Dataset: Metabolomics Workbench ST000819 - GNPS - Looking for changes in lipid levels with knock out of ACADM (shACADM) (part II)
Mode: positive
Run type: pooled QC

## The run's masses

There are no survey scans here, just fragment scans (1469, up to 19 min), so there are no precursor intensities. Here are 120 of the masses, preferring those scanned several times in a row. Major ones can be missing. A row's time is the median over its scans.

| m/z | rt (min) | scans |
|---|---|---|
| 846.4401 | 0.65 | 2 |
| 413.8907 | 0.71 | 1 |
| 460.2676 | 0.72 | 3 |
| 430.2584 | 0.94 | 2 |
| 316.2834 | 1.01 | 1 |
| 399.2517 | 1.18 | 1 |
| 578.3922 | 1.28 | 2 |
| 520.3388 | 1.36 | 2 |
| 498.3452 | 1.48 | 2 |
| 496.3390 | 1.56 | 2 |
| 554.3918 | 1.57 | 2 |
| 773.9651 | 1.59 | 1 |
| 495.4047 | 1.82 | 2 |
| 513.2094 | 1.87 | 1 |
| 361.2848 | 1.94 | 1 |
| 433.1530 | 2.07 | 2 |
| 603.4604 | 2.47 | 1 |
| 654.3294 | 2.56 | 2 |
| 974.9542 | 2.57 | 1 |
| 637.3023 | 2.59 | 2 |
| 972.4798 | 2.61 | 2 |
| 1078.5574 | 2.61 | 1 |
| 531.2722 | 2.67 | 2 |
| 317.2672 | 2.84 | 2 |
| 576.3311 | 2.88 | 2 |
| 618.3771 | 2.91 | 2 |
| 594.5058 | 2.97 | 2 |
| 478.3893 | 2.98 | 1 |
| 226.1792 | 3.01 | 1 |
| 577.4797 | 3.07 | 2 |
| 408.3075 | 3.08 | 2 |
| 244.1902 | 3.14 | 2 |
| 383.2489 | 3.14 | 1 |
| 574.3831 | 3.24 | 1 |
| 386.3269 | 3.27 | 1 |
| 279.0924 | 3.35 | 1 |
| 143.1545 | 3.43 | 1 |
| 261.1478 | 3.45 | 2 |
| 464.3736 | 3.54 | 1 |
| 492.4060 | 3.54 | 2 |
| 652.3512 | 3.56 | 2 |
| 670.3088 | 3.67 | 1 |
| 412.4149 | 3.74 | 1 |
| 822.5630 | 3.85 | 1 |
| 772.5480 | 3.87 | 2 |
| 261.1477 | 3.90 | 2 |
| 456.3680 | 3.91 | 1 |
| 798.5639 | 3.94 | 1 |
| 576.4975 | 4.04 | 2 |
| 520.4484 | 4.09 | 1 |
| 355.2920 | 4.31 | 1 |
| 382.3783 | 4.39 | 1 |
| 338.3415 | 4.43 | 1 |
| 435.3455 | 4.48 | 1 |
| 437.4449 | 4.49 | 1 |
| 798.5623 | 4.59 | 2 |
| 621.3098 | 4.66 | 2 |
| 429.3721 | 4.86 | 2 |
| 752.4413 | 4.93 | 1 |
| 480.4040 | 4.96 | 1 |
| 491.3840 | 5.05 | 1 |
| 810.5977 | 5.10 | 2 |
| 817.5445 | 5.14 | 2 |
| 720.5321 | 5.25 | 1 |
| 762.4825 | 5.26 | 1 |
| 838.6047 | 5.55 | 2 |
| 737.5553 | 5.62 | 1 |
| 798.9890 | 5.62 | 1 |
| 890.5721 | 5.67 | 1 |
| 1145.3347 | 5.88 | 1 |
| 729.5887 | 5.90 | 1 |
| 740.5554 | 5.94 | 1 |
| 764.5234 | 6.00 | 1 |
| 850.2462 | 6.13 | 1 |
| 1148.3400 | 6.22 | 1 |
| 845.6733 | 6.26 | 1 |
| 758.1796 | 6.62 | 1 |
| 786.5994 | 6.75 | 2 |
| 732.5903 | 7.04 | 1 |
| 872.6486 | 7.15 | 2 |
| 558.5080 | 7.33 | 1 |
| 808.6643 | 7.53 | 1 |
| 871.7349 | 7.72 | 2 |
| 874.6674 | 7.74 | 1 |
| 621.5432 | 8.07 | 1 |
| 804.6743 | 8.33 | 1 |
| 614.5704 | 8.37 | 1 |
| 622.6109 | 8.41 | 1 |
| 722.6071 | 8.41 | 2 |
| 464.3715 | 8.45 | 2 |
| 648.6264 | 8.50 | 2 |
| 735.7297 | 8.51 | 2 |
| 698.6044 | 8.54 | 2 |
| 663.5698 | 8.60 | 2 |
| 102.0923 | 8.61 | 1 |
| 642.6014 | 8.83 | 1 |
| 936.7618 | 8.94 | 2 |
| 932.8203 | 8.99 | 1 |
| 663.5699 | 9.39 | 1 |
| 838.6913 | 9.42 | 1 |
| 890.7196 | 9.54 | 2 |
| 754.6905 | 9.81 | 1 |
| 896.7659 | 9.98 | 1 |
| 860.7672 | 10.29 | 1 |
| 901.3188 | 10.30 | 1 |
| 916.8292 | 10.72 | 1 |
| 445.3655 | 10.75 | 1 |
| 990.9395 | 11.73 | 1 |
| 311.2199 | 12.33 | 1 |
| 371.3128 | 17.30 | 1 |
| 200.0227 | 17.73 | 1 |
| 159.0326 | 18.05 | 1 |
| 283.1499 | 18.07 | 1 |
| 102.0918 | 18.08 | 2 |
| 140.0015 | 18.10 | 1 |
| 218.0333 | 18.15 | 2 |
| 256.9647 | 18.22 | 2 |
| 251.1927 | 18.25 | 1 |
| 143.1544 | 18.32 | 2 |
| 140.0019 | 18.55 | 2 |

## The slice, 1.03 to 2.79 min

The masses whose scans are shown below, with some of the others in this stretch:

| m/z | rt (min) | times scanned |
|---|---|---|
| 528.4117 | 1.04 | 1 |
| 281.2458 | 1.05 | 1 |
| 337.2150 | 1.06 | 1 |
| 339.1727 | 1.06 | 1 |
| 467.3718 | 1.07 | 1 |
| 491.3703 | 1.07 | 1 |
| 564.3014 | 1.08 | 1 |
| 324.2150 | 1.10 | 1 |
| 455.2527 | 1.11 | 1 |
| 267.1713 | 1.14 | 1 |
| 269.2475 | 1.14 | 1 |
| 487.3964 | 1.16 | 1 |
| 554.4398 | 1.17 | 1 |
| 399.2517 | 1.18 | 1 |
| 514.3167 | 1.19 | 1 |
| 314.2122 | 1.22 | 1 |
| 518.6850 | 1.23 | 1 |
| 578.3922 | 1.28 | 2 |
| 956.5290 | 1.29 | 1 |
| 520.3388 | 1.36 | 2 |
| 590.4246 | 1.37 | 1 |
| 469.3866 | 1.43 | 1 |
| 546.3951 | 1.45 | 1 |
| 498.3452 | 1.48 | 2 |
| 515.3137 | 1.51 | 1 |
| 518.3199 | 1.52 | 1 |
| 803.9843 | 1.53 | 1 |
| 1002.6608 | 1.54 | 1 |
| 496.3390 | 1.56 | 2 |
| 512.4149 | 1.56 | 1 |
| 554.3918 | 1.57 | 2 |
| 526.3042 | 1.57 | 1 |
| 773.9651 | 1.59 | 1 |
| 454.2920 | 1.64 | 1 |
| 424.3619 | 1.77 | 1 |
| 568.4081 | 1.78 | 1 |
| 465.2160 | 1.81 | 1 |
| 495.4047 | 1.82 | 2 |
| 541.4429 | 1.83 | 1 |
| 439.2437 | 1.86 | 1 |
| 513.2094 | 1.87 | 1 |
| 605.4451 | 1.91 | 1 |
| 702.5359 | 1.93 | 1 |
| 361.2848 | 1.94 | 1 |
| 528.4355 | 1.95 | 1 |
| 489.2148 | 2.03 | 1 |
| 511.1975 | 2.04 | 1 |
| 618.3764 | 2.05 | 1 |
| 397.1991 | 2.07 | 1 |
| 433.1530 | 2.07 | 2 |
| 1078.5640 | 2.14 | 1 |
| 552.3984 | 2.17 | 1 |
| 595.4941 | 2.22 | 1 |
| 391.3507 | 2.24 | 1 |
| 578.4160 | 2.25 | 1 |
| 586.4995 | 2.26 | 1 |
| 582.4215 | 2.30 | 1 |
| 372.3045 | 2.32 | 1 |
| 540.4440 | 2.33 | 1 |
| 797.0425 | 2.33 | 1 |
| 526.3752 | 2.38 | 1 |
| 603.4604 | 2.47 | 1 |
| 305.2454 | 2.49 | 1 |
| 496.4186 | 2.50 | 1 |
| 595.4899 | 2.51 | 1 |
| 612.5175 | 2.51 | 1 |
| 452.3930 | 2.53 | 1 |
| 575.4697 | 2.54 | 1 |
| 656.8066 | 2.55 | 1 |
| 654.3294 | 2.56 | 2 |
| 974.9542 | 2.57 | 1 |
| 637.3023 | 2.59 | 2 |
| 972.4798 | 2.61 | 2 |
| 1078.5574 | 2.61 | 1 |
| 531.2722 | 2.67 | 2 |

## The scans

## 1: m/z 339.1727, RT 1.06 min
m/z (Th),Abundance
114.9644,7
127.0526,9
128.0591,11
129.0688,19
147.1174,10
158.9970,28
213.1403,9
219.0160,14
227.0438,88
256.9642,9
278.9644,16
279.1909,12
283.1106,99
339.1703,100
Neutral losses: C4H8 to 283.1106. Low-mass fragments fit 147.1174 C11H15+. No formula scored well. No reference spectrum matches.

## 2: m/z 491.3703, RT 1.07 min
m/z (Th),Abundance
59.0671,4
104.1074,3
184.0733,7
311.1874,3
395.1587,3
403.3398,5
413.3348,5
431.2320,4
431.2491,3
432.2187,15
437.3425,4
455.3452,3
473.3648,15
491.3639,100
Low-mass fragments fit 104.1074 C5H14NO+. No formula scored well. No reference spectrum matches.

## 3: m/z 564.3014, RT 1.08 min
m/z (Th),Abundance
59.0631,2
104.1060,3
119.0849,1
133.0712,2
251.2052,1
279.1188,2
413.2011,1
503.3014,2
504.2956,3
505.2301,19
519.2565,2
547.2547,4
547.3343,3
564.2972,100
Neutral losses: C3H9N to 505.2301. Low-mass fragments fit 119.0849 C9H11+, 104.1060 C5H14NO+. No formula scored well. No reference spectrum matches.

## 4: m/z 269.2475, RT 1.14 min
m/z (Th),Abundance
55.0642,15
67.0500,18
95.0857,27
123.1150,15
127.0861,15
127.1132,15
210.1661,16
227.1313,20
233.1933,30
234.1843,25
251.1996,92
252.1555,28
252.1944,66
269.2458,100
Low-mass fragments fit 95.0857 C7H11+. No formula scored well. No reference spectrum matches.

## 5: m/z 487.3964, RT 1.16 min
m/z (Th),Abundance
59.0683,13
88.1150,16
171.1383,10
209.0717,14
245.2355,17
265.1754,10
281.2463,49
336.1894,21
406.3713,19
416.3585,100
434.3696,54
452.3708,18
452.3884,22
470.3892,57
Low-mass fragments fit 171.1383 C10H19O2+. No formula scored well. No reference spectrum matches.

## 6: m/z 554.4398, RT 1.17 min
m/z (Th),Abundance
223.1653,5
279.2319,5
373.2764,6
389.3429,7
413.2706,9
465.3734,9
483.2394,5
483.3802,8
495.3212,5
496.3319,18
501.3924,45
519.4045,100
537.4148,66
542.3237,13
Best ion formula, uncertain: C32H60NO6+.
Structure candidates for C32H56O6 [M+NH4]+, most likely first: 2,3-bis(2-oxotetradecyl)but-2-enedioic acid, CCCCCCCCCCCCC(=O)CC(C(=O)O)=C(CC(=O)CCCCCCCCCCCC)C(=O)O, p=0.06; CCCCCCC1CC(C2CCC(C(=O)O)C(O)C2)C(CCCCCC)CC1C1CCC(C(=O)O)C(O)C1, p=0.04; not listed, p=0.90
Peak assignments: 537.4148 C32H57O6+ (loss of NH3); 519.4045 C32H55O5+ (loss of H2O + NH3); 501.3924 C32H53O4+ (loss of 2 H2O + NH3); 465.3734 C32H49O2+; 389.3429 C26H45O2+; 279.2319 C18H31O2+

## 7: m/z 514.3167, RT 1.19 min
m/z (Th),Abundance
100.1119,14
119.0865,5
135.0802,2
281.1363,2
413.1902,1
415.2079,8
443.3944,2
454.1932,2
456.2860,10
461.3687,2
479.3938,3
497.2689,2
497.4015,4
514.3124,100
Low-mass fragments fit 119.0865 C9H11+, 100.1119 C6H14N+. No formula scored well. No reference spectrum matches.

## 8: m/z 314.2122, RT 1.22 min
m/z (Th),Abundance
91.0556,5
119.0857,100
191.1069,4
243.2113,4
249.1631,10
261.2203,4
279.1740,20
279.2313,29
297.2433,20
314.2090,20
C20H28NO2+; most likely C20H24O2 as [M+NH4]+. No structure assigned.
Peak assignments: 314.2090 C20H28NO2+ precursor; 279.1740 C20H23O+ (loss of H2O + NH3); 249.1631 C19H21+; 243.2113 C18H27+ (loss of C2HNO2); 191.1069 C12H15O2+; 119.0857 C9H11+

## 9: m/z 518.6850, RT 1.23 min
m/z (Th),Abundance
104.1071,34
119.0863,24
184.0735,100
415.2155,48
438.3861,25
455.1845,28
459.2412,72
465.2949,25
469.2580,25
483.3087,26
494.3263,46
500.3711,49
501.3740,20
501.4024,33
Low-mass fragments fit 119.0863 C9H11+, 104.1071 C5H14NO+. No formula scored well. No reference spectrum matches.

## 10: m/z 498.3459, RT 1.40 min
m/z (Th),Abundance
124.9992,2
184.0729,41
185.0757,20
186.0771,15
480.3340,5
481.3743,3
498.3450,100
Best ion formula, uncertain: C24H51NO7P+. What was isolated is the M+2 isotope of that ion.

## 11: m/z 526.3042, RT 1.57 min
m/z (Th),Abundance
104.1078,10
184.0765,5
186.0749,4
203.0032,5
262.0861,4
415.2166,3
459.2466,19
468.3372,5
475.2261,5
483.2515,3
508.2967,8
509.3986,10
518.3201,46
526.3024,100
Neutral losses: H2O to 508.2967. Low-mass fragments fit 104.1078 C5H14NO+. No formula scored well. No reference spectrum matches.

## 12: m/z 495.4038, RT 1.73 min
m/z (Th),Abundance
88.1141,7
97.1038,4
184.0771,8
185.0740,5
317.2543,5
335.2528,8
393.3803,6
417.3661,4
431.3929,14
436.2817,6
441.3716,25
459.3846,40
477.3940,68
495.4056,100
Neutral losses: H2O to 477.3940, 2 H2O to 459.3846, 3 H2O to 441.3716. No formula scored well. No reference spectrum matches.

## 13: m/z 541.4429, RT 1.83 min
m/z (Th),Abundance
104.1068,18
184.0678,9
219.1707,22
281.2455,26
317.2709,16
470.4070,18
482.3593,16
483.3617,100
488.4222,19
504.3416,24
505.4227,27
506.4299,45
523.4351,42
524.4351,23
Best ion formula, uncertain: C32H61O6+. This ion alone may not settle the call.

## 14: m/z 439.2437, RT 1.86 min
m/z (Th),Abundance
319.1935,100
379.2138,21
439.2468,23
No formula scored well. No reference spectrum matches.

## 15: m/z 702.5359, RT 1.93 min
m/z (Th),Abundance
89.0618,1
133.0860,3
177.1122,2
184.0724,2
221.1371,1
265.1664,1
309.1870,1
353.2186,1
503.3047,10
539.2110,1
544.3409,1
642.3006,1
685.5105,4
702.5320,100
Best ion formula, uncertain: C35H76NO12+.
Structure candidates for C35H72O12 [M+NH4]+, most likely first: CCCCCCCCCCCCCOCCOCCOCCOCCOCCOCCOCCOCCOCCOCCOCCO, p=0.13; CCCCCCCCCCCC(C)OCCOCCOCCOCCOCCOCCOCCOCCOCCOCCOCCO (in silico), p=0.08; not listed, p=0.79
Peak assignments: 702.5320 C35H76NO12+ precursor; 685.5105 C35H73O12+ (loss of NH3); 503.3047 C22H47O12+; 353.2186 C16H33O8+; 221.1371 C10H21O5+; 177.1122 C8H17O4+; 133.0860 C6H13O3+

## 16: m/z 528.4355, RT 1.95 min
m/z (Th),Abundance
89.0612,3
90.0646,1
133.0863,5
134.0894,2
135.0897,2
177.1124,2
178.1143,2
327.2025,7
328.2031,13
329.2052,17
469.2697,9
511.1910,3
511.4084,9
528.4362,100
Best ion formula, uncertain: C27H60NO8+. What was isolated is the M+2 isotope of that ion.

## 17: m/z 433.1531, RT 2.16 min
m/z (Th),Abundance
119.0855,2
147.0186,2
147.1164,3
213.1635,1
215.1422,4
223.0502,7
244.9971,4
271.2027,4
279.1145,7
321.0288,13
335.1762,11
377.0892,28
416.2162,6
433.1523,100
Neutral losses: H3PO4 to 335.1762. Low-mass fragments fit 147.1164 C11H15+, 119.0855 C9H11+. No formula scored well. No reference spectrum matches.

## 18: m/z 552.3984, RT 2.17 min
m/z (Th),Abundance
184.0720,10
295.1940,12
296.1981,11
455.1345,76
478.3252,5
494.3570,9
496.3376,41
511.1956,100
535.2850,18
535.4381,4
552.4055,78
Best ion formula, uncertain: C28H59NO7P+. Some main peaks are unassigned, so the spectrum may be mixed.

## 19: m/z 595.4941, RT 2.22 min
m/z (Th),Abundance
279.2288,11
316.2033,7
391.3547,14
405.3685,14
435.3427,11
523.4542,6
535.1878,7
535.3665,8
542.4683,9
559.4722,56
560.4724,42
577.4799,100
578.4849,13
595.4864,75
Best ion formula, uncertain: C36H67O6+. This ion alone may not settle the call.
Peak assignments: 595.4864 C36H67O6+ precursor; 577.4799 C36H65O5+ (loss of H2O); 559.4722 C36H63O4+ (loss of 2 H2O); 391.3547 C26H47O2+

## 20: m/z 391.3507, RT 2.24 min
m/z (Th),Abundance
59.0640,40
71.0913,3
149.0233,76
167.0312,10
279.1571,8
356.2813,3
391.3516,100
Best ion formula, uncertain: C21H47N2O4+. This ion alone may not settle the call.

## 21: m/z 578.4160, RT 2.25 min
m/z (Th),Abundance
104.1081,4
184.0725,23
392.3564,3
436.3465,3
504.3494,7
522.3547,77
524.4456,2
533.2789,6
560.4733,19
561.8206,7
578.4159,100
C30H61NO7P+; most likely C30H60NO7P as [M+H]+. No structure assigned. Likely class: Glycerophospholipids.
Peak assignments: 578.4159 C30H61NO7P+ precursor; 522.3547 C26H53NO7P+ (loss of C4H8); 184.0725 C5H15NO4P+

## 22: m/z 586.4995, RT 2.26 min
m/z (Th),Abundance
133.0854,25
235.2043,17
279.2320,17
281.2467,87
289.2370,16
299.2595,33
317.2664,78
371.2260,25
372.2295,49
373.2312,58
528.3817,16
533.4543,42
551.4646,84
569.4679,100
Best ion formula, uncertain: C34H68NO6+. The call may need more than this one scan.
Peak assignments: 551.4646 C34H63O5+ (loss of H2O + NH3); 533.4543 C34H61O4+ (loss of 2 H2O + NH3); 299.2595 C18H35O3+; 289.2370 C16H33O4+; 281.2467 C18H33O2+; 279.2320 C18H31O2+; 235.2043 C16H27O+

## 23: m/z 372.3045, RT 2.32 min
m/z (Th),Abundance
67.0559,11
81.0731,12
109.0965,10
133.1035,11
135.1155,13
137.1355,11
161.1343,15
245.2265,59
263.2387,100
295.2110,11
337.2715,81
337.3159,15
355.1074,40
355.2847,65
No formula scored well. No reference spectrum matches.

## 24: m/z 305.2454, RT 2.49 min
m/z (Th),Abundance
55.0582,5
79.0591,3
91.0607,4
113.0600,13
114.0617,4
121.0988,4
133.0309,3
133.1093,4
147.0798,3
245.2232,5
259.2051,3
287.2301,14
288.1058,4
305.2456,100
Neutral losses: C2H6O to 259.2051. Low-mass fragments fit 113.0600 C6H9O2+. No formula scored well. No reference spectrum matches.

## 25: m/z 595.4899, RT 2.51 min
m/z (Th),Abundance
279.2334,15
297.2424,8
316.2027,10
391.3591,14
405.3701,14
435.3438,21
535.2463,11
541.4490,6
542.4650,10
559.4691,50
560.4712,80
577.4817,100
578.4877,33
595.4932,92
C36H67O6+; most likely C36H66O6 as [M+H]+. No structure assigned.
Peak assignments: 595.4932 C36H67O6+ precursor; 577.4817 C36H65O5+ (loss of H2O); 559.4691 C36H63O4+ (loss of 2 H2O); 541.4490 C32H61O6+ (loss of C4H6); 391.3591 C26H47O2+; 316.2027 C20H28O3+•; 297.2424 C18H33O3+; 279.2334 C18H31O2+

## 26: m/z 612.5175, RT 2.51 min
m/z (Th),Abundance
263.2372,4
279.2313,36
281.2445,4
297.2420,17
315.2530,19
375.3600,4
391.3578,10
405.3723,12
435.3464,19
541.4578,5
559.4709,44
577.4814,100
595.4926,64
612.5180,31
Elutes with scan 25, and together they fit one molecule, C36H66O6, as [M+H]+ there and [M+NH4]+ here. So this ion is probably C36H70NO6+.
Peak assignments: 612.5180 C36H70NO6+ precursor; 595.4926 C36H67O6+ (loss of NH3); 577.4814 C36H65O5+ (loss of H2O + NH3); 559.4709 C36H63O4+ (loss of 2 H2O + NH3); 405.3723 C27H49O2+; 391.3578 C26H47O2+; 315.2530 C18H35O4+; 297.2420 C18H33O3+; 279.2313 C18H31O2+; 263.2372 C18H31O+

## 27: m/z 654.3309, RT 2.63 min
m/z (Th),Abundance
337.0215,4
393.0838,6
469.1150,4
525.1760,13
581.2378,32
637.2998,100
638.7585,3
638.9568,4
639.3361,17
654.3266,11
Best ion formula, uncertain: C33H54NO8P2+. The call may need more than this one scan.

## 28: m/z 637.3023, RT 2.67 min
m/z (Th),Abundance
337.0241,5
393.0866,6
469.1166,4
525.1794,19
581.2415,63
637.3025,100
Best ion formula, uncertain: C33H51O8P2+. This ion alone may not settle the call.
Peak assignments: 637.3025 C33H51O8P2+ precursor; 581.2415 C29H43O8P2+ (loss of C4H8); 525.1794 C25H35O8P2+; 469.1166 C21H27O8P2+; 393.0866 C15H23O8P2+

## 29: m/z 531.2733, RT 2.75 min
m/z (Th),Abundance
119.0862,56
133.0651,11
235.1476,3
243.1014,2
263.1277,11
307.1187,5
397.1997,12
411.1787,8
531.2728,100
Low-mass fragments fit 119.0862 C9H11+. Candidate ion formulas, none certain: C33H39O6+ 0.40. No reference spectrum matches.

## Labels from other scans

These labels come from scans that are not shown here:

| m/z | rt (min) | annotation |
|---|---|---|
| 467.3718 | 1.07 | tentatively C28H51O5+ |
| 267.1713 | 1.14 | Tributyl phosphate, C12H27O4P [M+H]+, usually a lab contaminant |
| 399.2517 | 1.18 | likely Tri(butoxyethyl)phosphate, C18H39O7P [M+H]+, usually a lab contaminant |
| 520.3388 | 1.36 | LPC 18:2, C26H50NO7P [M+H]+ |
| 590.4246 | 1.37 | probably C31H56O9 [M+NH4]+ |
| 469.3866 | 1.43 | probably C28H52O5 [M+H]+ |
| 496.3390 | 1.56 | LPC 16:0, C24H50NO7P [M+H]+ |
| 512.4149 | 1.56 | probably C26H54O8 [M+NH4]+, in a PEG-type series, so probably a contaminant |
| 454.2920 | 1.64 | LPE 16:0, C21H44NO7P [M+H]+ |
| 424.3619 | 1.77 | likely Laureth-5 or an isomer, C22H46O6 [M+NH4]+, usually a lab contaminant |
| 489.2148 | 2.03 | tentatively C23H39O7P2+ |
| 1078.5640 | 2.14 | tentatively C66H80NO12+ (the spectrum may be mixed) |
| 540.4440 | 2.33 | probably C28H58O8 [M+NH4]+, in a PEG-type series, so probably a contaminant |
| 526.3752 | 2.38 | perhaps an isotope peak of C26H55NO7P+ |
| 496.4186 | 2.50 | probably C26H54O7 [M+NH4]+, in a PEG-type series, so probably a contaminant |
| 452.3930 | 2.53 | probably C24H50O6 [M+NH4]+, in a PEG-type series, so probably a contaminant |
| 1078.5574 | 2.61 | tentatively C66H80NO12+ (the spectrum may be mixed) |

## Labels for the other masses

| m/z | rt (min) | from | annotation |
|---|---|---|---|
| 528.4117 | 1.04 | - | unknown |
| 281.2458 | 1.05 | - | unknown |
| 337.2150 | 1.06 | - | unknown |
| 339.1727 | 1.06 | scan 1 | unknown |
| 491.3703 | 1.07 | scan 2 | unknown |
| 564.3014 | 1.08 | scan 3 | unknown |
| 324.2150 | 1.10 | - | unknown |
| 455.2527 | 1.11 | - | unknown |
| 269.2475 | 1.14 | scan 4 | unknown |
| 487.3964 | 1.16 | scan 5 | unknown |
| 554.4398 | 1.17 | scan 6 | tentatively C32H60NO6+ |
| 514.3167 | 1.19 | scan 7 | unknown |
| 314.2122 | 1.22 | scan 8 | probably C20H24O2 [M+NH4]+ |
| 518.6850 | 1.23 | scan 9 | unknown |
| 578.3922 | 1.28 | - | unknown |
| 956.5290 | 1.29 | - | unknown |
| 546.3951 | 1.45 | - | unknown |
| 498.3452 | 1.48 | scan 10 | perhaps an isotope peak of C24H51NO7P+ |
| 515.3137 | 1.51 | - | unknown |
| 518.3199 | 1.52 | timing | probably [M+Na]+ of the molecule that gives 496.3390 (LPC 16:0) |
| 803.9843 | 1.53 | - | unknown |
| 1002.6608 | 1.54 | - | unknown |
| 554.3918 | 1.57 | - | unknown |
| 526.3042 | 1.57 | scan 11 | unknown |
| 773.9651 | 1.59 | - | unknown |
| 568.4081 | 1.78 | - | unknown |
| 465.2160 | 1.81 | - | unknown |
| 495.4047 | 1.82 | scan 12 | unknown |
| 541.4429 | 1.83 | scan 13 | tentatively C32H61O6+ |
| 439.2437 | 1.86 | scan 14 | unknown |
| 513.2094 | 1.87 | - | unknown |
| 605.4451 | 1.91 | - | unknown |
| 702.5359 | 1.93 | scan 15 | tentatively C35H76NO12+ |
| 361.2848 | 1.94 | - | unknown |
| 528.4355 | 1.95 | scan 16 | perhaps an isotope peak of C27H60NO8+ |
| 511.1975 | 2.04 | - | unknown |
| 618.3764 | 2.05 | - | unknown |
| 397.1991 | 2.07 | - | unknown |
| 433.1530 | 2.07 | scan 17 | unknown |
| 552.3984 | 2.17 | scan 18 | tentatively C28H59NO7P+ (the spectrum may be mixed) |
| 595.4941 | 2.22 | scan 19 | tentatively C36H67O6+ |
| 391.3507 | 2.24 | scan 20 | tentatively C21H47N2O4+ |
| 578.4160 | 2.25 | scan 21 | probably C30H60NO7P [M+H]+ |
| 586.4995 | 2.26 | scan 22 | tentatively C34H68NO6+ |
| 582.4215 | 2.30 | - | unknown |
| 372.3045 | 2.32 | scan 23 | unknown |
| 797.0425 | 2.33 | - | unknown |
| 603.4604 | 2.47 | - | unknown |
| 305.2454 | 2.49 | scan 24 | unknown |
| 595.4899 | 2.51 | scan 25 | probably C36H66O6 [M+H]+ |
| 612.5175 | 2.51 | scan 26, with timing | probably [M+NH4]+ of the molecule that gives 595.4899 (C36H66O6) |
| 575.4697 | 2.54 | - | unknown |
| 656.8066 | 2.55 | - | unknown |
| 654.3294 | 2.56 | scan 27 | tentatively C33H54NO8P2+ |
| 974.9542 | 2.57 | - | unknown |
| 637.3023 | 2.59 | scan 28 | tentatively C33H51O8P2+ |
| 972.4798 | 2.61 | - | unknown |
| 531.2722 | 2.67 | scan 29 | unknown |

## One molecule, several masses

- At 1.56 min, 2 masses probably come from one molecule, LPC 16:0 (C24H50NO7P): 496.3390 [M+H]+ and 518.3199 [M+Na]+.
- At 2.51 min, 2 masses probably come from one molecule, C36H66O6: 595.4899 [M+H]+ and 612.5175 [M+NH4]+.